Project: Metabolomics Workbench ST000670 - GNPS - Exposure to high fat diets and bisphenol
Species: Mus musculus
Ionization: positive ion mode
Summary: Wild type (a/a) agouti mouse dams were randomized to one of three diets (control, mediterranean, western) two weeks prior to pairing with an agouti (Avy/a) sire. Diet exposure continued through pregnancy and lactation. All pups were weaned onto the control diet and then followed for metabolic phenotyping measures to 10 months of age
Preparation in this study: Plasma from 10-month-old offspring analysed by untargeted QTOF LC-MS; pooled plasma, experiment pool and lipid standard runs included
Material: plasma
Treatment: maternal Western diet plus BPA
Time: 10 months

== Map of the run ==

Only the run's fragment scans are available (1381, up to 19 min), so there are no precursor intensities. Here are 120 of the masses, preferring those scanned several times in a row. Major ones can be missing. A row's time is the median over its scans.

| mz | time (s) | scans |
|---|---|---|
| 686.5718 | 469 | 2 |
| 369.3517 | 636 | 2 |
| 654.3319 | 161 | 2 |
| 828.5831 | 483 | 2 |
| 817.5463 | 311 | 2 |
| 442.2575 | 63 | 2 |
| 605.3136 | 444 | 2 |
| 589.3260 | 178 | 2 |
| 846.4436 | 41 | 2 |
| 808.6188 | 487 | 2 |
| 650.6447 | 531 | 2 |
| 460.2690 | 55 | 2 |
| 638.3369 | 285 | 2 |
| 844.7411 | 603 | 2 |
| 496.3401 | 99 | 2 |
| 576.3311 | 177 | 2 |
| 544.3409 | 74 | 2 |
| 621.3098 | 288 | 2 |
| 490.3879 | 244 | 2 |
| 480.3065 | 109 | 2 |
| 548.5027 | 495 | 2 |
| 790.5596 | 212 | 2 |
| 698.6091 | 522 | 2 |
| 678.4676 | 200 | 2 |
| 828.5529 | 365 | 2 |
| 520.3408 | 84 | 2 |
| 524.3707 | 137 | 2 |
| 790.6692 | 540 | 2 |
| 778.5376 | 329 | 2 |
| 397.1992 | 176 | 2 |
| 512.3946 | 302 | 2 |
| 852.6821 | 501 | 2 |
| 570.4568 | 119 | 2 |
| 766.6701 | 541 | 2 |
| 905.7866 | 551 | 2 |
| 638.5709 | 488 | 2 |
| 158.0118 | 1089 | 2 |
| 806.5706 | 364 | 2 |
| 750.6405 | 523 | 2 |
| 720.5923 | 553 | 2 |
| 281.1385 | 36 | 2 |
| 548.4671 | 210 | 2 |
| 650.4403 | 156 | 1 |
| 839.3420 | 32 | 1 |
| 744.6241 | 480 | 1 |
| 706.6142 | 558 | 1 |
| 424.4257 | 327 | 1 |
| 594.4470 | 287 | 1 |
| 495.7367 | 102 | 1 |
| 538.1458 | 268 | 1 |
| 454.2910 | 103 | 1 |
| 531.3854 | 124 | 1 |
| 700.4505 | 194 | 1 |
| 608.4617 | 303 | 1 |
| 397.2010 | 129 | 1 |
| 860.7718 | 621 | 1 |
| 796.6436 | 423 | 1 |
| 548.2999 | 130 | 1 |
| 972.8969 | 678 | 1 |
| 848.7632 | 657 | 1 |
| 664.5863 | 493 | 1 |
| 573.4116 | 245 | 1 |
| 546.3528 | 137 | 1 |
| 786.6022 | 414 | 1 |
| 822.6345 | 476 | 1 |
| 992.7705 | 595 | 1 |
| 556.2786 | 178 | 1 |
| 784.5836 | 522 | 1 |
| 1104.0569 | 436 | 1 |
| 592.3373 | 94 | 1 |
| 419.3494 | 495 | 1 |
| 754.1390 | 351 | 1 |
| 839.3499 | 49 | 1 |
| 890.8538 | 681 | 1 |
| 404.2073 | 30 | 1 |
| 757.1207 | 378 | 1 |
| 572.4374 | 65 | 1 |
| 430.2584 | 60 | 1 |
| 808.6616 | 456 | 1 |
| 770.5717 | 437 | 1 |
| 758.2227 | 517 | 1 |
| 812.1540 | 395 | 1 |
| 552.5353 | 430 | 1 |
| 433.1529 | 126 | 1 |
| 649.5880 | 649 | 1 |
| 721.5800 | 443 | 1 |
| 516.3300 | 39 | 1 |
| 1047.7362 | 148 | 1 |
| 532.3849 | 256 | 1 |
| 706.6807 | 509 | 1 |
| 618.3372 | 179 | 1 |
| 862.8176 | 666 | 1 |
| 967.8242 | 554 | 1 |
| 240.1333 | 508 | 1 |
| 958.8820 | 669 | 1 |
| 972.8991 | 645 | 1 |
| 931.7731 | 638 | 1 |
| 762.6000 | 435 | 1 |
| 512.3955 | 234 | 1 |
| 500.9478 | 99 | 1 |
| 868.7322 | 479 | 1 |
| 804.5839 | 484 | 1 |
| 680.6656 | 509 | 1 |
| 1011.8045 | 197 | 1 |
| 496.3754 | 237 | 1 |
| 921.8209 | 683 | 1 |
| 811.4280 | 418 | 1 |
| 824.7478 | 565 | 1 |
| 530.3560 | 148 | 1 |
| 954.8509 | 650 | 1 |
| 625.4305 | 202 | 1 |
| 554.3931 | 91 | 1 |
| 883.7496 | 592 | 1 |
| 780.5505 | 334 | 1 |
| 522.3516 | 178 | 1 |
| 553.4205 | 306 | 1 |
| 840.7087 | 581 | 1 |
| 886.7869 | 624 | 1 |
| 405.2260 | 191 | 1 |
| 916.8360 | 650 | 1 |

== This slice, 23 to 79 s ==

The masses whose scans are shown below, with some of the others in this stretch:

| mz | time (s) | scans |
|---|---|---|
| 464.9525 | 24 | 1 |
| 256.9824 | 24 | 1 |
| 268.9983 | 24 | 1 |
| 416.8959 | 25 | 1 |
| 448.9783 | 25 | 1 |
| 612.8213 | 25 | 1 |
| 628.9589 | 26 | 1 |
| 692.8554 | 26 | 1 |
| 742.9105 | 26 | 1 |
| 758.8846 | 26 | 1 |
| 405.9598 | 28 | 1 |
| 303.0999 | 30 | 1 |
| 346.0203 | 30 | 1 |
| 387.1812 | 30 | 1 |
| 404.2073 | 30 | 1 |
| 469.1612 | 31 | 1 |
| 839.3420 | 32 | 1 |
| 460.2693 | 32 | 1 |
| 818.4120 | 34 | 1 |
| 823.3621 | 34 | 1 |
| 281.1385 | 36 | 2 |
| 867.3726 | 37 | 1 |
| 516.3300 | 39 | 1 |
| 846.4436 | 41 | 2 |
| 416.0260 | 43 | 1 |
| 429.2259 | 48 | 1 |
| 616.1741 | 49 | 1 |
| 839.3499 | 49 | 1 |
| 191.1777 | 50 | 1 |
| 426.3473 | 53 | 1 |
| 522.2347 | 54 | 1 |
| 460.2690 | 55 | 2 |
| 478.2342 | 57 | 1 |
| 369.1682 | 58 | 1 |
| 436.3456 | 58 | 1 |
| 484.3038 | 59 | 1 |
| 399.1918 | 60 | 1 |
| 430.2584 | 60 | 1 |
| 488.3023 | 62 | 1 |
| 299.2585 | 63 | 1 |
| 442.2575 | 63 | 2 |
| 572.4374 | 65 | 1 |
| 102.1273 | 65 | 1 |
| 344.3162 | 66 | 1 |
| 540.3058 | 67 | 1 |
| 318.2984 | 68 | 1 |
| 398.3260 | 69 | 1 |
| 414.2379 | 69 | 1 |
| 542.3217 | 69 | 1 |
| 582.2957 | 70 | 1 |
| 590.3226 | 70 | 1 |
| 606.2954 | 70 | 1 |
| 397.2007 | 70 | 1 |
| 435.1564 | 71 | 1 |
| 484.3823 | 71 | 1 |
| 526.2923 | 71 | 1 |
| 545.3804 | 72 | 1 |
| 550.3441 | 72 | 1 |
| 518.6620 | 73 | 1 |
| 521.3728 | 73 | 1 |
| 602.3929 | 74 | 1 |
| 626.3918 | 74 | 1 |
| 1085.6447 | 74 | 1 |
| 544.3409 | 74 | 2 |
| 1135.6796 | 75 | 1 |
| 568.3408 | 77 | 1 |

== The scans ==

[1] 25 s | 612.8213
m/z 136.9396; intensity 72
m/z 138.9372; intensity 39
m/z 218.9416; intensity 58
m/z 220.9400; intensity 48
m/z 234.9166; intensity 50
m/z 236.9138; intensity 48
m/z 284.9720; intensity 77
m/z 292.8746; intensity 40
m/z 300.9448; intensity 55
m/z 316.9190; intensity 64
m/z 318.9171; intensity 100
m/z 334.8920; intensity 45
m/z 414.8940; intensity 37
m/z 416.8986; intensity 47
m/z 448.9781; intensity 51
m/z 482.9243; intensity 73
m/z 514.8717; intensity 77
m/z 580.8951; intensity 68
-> Likely inorganic or metal-containing ion. (p = 0.80)

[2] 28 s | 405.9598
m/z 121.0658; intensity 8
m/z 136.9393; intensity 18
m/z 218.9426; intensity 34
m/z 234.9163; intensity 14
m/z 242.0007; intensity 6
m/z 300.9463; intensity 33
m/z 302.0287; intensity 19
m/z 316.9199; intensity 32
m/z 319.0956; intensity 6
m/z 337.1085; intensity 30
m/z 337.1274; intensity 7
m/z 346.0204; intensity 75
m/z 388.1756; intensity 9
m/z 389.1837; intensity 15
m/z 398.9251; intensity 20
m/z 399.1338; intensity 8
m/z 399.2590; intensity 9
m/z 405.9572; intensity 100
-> Low-mass fragments fit 121.0658 C8H9O+.

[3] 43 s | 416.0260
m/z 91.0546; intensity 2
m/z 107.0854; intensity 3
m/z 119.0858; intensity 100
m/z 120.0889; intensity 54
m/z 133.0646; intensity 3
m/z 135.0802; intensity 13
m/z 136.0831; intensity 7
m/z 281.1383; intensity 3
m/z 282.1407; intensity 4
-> Low-mass fragments fit 119.0858 C9H11+. Ranked ion formulas (unconfirmed): C10H16N3O11P2+, score 0.17.

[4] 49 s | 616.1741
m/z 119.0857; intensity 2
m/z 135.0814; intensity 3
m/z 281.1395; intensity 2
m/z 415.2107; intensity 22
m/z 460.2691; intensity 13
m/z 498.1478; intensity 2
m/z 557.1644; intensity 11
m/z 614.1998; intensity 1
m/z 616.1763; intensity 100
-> Low-mass fragments fit 135.0814 C9H11O+, 119.0857 C9H11+.

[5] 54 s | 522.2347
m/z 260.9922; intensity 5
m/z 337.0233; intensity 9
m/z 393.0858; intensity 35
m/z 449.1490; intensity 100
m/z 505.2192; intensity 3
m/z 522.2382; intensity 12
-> Ranked ion formulas (unconfirmed): C23H40NO10S+, score 0.13.

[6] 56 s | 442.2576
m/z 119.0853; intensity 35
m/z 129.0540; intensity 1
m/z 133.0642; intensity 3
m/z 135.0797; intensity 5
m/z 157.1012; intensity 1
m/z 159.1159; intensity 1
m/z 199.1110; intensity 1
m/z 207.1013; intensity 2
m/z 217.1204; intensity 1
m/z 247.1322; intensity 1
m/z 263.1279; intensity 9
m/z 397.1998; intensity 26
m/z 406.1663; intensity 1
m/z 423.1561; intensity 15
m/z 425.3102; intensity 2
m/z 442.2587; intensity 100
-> Best ion formula, uncertain: C26H36NO5+. (p = 0.56).
Peak assignments:
m/z 442.2587 C26H36NO5+ precursor
m/z 397.1998 C24H29O5+ loss of C2H7N
m/z 263.1279 C15H19O4+
m/z 247.1322 C15H19O3+
m/z 207.1013 C12H15O3+
m/z 135.0797 C9H11O+
m/z 133.0642 C9H9O+
m/z 119.0853 C9H11+

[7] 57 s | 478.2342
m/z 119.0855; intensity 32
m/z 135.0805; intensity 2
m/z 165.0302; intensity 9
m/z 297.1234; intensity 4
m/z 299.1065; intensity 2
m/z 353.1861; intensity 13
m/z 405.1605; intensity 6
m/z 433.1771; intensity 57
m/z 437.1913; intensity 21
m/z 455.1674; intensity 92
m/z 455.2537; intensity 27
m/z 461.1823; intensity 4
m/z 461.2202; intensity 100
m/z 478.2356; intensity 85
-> Neutral losses: C2H7N to 433.1771. Low-mass fragments fit 119.0855 C9H11+.

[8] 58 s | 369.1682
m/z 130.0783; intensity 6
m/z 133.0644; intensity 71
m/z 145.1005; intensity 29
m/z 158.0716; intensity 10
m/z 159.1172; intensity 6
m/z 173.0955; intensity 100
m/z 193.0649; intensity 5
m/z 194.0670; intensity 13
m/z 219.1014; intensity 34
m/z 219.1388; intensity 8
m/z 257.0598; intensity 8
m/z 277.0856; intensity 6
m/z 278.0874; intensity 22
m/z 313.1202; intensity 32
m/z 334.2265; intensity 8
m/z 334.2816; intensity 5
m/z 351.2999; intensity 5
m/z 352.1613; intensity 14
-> Best ion formula, uncertain: C20H26NaO5+. A better scan would help confirm this. (p = 0.74).
Peak assignments:
m/z 219.1388 C14H19O2+
m/z 219.1014 C13H15O3+
m/z 193.0649 C14H9O+
m/z 173.0955 C12H13O+
m/z 159.1172 C12H15+
m/z 145.1005 C11H13+
m/z 133.0644 C9H9O+

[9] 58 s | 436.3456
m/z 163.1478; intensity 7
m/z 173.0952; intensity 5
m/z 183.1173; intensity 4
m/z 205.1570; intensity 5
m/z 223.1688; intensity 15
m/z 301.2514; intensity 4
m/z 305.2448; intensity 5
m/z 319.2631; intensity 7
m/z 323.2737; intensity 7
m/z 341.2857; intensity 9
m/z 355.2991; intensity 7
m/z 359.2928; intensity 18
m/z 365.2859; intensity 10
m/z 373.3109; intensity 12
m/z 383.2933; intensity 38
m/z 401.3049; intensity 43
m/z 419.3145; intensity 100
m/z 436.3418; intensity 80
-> Best ion formula, uncertain: C26H46NO4+. A better scan would help confirm this. (p = 0.64).
Peak assignments:
m/z 436.3418 C26H46NO4+ precursor
m/z 419.3145 C26H43O4+ loss of NH3
m/z 401.3049 C26H41O3+ loss of H2O + NH3
m/z 383.2933 C26H39O2+ loss of 2 H2O + NH3
m/z 373.3109 C25H41O2+ loss of CH5NO2
m/z 365.2859 C26H37O+
m/z 359.2928 C24H39O2+ loss of C2H7NO2
m/z 355.2991 C25H39O+
m/z 341.2857 C24H37O+
m/z 323.2737 C24H35+
m/z 319.2631 C21H35O2+
m/z 301.2514 C21H33O+
m/z 223.1688 C14H23O2+
m/z 173.0952 C12H13O+
m/z 163.1478 C12H19+

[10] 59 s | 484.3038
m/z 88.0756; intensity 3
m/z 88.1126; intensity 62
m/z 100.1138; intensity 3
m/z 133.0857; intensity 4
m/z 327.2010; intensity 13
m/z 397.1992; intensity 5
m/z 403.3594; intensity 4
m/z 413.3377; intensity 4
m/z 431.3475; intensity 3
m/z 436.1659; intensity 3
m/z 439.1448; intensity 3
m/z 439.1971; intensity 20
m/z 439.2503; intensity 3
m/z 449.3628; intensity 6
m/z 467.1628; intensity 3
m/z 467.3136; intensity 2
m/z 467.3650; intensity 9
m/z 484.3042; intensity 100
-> Low-mass fragments fit 88.1126 C5H14N+, 88.0756 C4H10NO+.

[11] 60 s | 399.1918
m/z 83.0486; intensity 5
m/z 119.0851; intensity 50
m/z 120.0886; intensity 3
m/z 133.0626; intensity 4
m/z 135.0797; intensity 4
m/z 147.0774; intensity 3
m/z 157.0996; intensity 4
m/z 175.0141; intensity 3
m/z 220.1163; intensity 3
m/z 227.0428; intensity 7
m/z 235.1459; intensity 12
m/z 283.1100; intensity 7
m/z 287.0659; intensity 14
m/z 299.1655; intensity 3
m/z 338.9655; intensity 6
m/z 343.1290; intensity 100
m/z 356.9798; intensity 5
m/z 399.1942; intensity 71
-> Neutral losses: C4H8 to 343.1290. Ranked ion formulas (unconfirmed): C22H27N2O5+, score 0.51. The first would be C22H26N2O5 as [M+H]+. If C22H27N2O5+: assigned ions: 343.1290 C18H19N2O5+, 287.0659 C14H11N2O5+, 235.1459 C13H19N2O2+, 135.0797 C9H11O+, 119.0851 C9H11+, 83.0486 C5H7O+.

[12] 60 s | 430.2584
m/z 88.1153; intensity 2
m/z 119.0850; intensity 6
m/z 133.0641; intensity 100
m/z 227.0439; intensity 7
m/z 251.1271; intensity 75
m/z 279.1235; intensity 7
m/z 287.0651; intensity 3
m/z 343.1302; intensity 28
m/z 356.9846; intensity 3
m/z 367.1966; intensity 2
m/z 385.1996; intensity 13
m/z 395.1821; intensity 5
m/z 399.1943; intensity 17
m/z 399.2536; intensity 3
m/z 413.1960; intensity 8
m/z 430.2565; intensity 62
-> Neutral losses: C2H7N to 385.1996. Ranked ion formulas (unconfirmed): C25H36NO5+, score 0.46.

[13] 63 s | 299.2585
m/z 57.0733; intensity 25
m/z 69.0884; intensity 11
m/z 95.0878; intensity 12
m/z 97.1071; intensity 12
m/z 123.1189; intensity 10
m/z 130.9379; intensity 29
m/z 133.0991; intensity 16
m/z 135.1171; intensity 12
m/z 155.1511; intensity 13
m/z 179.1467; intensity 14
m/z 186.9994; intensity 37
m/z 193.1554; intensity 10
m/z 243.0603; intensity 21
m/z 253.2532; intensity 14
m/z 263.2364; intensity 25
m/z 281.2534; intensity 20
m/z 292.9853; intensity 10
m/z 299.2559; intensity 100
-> Ion formula C18H35O3+; adduct and structure open.

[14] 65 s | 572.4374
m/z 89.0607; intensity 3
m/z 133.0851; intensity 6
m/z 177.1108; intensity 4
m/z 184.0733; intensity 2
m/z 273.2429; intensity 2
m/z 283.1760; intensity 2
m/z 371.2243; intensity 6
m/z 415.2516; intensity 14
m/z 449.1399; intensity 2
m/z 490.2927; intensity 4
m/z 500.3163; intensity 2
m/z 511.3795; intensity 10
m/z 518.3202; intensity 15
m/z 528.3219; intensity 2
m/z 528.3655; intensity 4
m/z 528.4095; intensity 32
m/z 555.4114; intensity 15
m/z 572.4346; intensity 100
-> C28H62NO10+; most likely C28H58O10 as [M+NH4]+. No structure assigned.

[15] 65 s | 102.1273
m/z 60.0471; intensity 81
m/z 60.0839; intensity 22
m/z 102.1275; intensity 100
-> Best ion formula, uncertain: C6H16N+.

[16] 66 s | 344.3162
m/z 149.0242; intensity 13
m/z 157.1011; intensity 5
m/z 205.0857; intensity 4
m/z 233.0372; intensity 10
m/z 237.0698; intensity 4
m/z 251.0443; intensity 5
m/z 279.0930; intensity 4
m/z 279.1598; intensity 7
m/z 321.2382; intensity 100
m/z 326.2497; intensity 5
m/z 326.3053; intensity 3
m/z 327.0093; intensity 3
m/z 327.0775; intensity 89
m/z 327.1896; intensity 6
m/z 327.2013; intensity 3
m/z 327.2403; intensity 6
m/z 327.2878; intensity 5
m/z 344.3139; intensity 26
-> Best ion formula, uncertain: C20H42NO3+. A better scan would help confirm this. Much of the strong signal is not assigned to this ion.

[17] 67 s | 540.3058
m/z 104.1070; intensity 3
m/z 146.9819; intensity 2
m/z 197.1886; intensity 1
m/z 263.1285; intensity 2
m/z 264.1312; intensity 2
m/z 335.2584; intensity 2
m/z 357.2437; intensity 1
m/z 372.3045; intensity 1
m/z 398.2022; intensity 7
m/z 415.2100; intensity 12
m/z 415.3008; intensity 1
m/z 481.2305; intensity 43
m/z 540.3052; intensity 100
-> Probably LPC 18:3, C26H48NO7P, as [M+Na]+. (p = 0.73).
Peak assignments:
m/z 540.3052 C26H48NNaO7P+ precursor
m/z 481.2305 C23H39NaO7P+ loss of C3H9N
m/z 146.9819 C2H5NaO4P+
m/z 104.1070 C5H14NO+

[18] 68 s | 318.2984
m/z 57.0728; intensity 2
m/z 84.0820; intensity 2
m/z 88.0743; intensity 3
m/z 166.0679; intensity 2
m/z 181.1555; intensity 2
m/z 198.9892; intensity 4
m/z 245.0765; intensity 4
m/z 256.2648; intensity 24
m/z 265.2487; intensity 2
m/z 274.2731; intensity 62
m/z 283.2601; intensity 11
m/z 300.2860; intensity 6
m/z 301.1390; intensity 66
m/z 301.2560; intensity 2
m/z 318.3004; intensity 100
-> Ion formula C18H40NO3+; adduct and structure open. A better scan would help confirm this. (p = 0.95).
Peak assignments:
m/z 318.3004 C18H40NO3+ precursor
m/z 274.2731 C16H36NO2+ loss of C2H4O
m/z 256.2648 C16H34NO+ loss of C2H6O2

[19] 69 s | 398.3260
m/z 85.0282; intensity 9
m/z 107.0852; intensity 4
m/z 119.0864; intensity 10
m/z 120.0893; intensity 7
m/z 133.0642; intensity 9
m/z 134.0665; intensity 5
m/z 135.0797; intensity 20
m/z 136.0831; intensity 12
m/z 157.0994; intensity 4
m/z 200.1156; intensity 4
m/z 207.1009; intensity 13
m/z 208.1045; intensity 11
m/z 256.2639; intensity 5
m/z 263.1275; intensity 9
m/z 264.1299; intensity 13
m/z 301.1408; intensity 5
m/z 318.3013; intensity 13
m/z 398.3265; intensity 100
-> Best ion formula, uncertain: C23H44NO4+. (p = 0.57).
Peak assignments:
m/z 398.3265 C23H44NO4+ precursor
m/z 318.3013 C18H40NO3+ loss of C5H4O
m/z 256.2639 C16H34NO+
m/z 207.1009 C12H15O3+
m/z 135.0797 C9H11O+
m/z 133.0642 C9H9O+
m/z 119.0864 C9H11+
m/z 107.0852 C8H11+
m/z 85.0282 C4H5O2+

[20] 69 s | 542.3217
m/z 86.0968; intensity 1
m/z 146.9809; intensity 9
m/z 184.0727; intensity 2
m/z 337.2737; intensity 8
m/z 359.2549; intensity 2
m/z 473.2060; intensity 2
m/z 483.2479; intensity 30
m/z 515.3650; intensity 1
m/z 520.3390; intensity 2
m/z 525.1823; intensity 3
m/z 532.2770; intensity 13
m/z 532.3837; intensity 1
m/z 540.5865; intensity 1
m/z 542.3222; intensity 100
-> C26H50NNaO7P+; most likely C26H50NO7P as [M+Na]+. No structure assigned. (p = 0.92).
Peak assignments:
m/z 542.3222 C26H50NNaO7P+ precursor
m/z 483.2479 C23H41NaO7P+ loss of C3H9N
m/z 359.2549 C21H36NaO3+
m/z 146.9809 C2H5NaO4P+

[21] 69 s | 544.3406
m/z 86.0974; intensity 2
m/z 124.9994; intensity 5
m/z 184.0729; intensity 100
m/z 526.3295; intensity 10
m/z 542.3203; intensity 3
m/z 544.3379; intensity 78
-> Tentatively the lipid LPC 20:4 (C28H50NO7P, [M+H]+). (p = 0.52).
Peak assignments:
m/z 544.3379 C28H51NO7P+ precursor
m/z 526.3295 C28H49NO6P+ loss of H2O
m/z 184.0729 C5H15NO4P+
m/z 124.9994 C2H6O4P+

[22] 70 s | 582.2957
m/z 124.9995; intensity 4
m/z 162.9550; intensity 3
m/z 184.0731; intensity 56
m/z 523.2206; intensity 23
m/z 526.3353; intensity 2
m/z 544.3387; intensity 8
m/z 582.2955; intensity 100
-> Comes out with scan 21, and the two masses fit one molecule, C28H50NO7P, as [M+H]+ there and [M+K]+ here. Tentatively the lipid LPC 20:4 (C28H50NO7P, [M+K]+). Another ion of the same compound would help confirm this. (p = 0.67).
Peak assignments:
m/z 582.2955 C28H50KNO7P+ precursor
m/z 523.2206 C25H41KO7P+ loss of C3H9N
m/z 162.9550 C2H5KO4P+

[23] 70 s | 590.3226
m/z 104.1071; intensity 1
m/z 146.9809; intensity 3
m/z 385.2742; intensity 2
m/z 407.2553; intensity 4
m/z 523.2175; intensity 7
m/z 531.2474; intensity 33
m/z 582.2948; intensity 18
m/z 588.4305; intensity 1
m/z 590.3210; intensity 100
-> Tentatively the lipid LPC 22:6 (C30H50NO7P, [M+Na]+). (p = 0.58).
Peak assignments:
m/z 590.3210 C30H50NNaO7P+ precursor
m/z 531.2474 C27H41NaO7P+ loss of C3H9N
m/z 146.9809 C2H5NaO4P+
m/z 104.1071 C5H14NO+

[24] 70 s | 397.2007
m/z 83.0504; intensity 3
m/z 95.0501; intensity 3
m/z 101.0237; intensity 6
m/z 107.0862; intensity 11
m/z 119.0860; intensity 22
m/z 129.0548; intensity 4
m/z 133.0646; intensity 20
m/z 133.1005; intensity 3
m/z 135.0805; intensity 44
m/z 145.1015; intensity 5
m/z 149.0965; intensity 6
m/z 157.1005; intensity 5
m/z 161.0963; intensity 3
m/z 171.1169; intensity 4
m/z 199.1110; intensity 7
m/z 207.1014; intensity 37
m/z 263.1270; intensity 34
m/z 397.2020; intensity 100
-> Best ion formula, uncertain: C24H29O5+. (p = 0.58).
Peak assignments:
m/z 397.2020 C24H29O5+ precursor
m/z 263.1270 C15H19O4+
m/z 207.1014 C12H15O3+
m/z 199.1110 C14H15O+
m/z 171.1169 C13H15+
m/z 161.0963 C11H13O+
m/z 157.1005 C12H13+
m/z 149.0965 C10H13O+
m/z 145.1015 C11H13+
m/z 135.0805 C9H11O+
m/z 133.1005 C10H13+
m/z 133.0646 C9H9O+
m/z 129.0548 C6H9O3+
m/z 119.0860 C9H11+
m/z 107.0862 C8H11+
m/z 101.0237 C4H5O3+
m/z 95.0501 C6H7O+
m/z 83.0504 C5H7O+
Chance of each structure for C24H30O6 [M+H-H2O]+:
0.10 Dimethyldibenzylidene sorbitol, Cc1ccc(C2OC3COC(c4ccc(C)c(C)c4)OC3C(C(O)CO)O2)cc1C
0.03 Cc1cc(C)cc(C2OC3COC(c4cc(C)cc(C)c4)OC3C(C(O)CO)O2)c1
0.87 none of these

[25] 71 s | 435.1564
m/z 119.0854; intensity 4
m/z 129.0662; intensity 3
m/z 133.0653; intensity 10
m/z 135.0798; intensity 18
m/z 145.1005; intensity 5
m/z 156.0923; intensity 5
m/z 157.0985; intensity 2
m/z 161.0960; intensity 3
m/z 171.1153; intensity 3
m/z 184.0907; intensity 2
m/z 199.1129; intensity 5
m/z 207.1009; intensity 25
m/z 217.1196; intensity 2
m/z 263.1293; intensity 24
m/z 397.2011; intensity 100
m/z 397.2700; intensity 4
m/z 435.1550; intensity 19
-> Best ion formula, uncertain: C22H28O7P+. Possibly formed in the source. Much of the strong signal is not assigned to this ion.

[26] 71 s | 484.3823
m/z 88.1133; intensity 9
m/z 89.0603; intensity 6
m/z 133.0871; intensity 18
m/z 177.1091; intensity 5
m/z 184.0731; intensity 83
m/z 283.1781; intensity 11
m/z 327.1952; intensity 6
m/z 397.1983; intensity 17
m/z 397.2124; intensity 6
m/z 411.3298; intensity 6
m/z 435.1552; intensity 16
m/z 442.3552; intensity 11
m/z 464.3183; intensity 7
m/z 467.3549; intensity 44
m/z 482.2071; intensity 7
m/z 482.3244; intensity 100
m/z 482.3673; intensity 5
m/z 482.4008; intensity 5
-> Neutral losses: NH3 to 467.3549. Low-mass fragments fit 89.0603 C4H9O2+, 88.1133 C5H14N+.

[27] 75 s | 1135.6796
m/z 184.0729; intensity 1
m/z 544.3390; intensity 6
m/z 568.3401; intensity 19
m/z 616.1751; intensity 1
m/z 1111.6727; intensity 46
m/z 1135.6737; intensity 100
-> Ion formula C60H101N2O14P2+; adduct and structure open. Another ion of the same compound would help confirm this.

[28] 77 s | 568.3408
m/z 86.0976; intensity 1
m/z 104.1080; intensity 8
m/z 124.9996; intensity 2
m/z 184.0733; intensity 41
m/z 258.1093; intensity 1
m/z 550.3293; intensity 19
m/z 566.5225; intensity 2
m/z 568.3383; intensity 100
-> Fragments are those of a lysophosphatidylcholine. Mass fits LPC 22:6, C30H50NO7P, as [M+H]+. The chain is known only by its carbons and double bonds.
Peak assignments:
m/z 568.3383 C30H51NO7P+ precursor
m/z 550.3293 C30H49NO6P+ loss of H2O
m/z 184.0733 C5H15NO4P+
m/z 124.9996 C2H6O4P+
m/z 104.1080 C5H14NO+

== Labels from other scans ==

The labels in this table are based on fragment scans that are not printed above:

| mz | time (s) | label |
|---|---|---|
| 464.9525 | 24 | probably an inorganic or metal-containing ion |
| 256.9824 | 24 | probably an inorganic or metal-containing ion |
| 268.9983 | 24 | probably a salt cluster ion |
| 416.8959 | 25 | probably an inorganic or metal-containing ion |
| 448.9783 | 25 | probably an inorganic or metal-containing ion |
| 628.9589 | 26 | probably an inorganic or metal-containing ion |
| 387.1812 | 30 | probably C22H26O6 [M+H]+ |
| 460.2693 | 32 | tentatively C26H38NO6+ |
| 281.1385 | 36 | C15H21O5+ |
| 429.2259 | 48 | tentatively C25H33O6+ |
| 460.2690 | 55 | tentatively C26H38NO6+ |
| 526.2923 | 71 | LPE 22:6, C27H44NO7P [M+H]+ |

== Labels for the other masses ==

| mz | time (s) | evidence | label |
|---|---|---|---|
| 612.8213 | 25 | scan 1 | probably an inorganic or metal-containing ion |
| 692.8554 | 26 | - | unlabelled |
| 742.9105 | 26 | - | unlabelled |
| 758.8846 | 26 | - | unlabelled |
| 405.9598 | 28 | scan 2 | unlabelled |
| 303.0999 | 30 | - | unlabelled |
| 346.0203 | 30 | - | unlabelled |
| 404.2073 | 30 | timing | probably [M+NH4]+ of the molecule that gives 387.1812 (C22H26O6) |
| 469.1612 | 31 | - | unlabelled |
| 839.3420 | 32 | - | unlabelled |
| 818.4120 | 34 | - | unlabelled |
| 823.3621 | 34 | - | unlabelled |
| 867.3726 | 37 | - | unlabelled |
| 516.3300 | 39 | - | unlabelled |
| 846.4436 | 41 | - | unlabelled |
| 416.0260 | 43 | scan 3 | unlabelled |
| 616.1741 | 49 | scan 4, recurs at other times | unlabelled (perhaps background, or a peak's tail) |
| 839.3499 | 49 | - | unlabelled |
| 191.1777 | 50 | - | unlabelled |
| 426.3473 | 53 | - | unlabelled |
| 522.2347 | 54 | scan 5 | unlabelled |
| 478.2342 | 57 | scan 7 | unlabelled |
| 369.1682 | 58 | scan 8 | tentatively C20H26NaO5+ |
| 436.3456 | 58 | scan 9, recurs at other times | tentatively C26H46NO4+ (perhaps background, or a peak's tail) |
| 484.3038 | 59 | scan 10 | unlabelled |
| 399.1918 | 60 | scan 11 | unlabelled |
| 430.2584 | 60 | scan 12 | unlabelled |
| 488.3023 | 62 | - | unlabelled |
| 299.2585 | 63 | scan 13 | probably C18H35O3+ |
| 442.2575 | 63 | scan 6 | tentatively C26H36NO5+ |
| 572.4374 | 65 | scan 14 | probably C28H58O10 [M+NH4]+ |
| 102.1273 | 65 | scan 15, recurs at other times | tentatively C6H16N+ (perhaps background, or a peak's tail) |
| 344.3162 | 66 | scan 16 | tentatively C20H42NO3+ (the spectrum may be mixed) |
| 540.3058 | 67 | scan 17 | likely LPC 18:3, C26H48NO7P [M+Na]+ |
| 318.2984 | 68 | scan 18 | probably C18H40NO3+ |
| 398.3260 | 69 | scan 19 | tentatively C23H44NO4+ |
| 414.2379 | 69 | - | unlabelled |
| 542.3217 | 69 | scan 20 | probably C26H50NO7P [M+Na]+ |
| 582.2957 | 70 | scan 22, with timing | probably [M+K]+ of the molecule that gives 544.3409 (tentatively LPC 20:4) |
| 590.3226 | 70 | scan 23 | tentatively LPC 22:6, C30H50NO7P [M+Na]+ |
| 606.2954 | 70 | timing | probably [M+K]+ of the molecule that gives 590.3226 (tentatively LPC 22:6) |
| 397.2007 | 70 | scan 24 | tentatively C24H29O5+ |
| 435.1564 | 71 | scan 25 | tentatively C22H28O7P+ (the spectrum may be mixed) |
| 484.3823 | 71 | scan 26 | unlabelled |
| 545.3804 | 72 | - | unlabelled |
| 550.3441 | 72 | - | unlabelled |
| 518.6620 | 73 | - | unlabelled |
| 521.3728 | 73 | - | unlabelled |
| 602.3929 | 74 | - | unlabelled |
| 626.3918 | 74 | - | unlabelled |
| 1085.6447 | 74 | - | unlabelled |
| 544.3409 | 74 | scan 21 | tentatively LPC 20:4, C28H50NO7P [M+H]+ |
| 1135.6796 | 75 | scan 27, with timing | probably [2M+H]+ of the molecule that gives 568.3408 (LPC 22:6) |
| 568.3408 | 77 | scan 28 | LPC 22:6, C30H50NO7P [M+H]+ |

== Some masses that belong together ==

- At 30 s, 2 masses probably come from one molecule, C22H26O6: 387.1812 [M+H]+ and 404.2073 [M+NH4]+.
- At 70 s, 2 masses probably come from one molecule, tentatively LPC 22:6 (C30H50NO7P): 590.3226 [M+Na]+ and 606.2954 [M+K]+.
- At 74 s, 2 masses probably come from one molecule, tentatively LPC 20:4 (C28H50NO7P): 544.3409 [M+H]+ and 582.2957 [M+K]+.
- At 77 s, 2 masses probably come from one molecule, LPC 22:6 (C30H50NO7P): 568.3408 [M+H]+ and 1135.6796 [2M+H]+.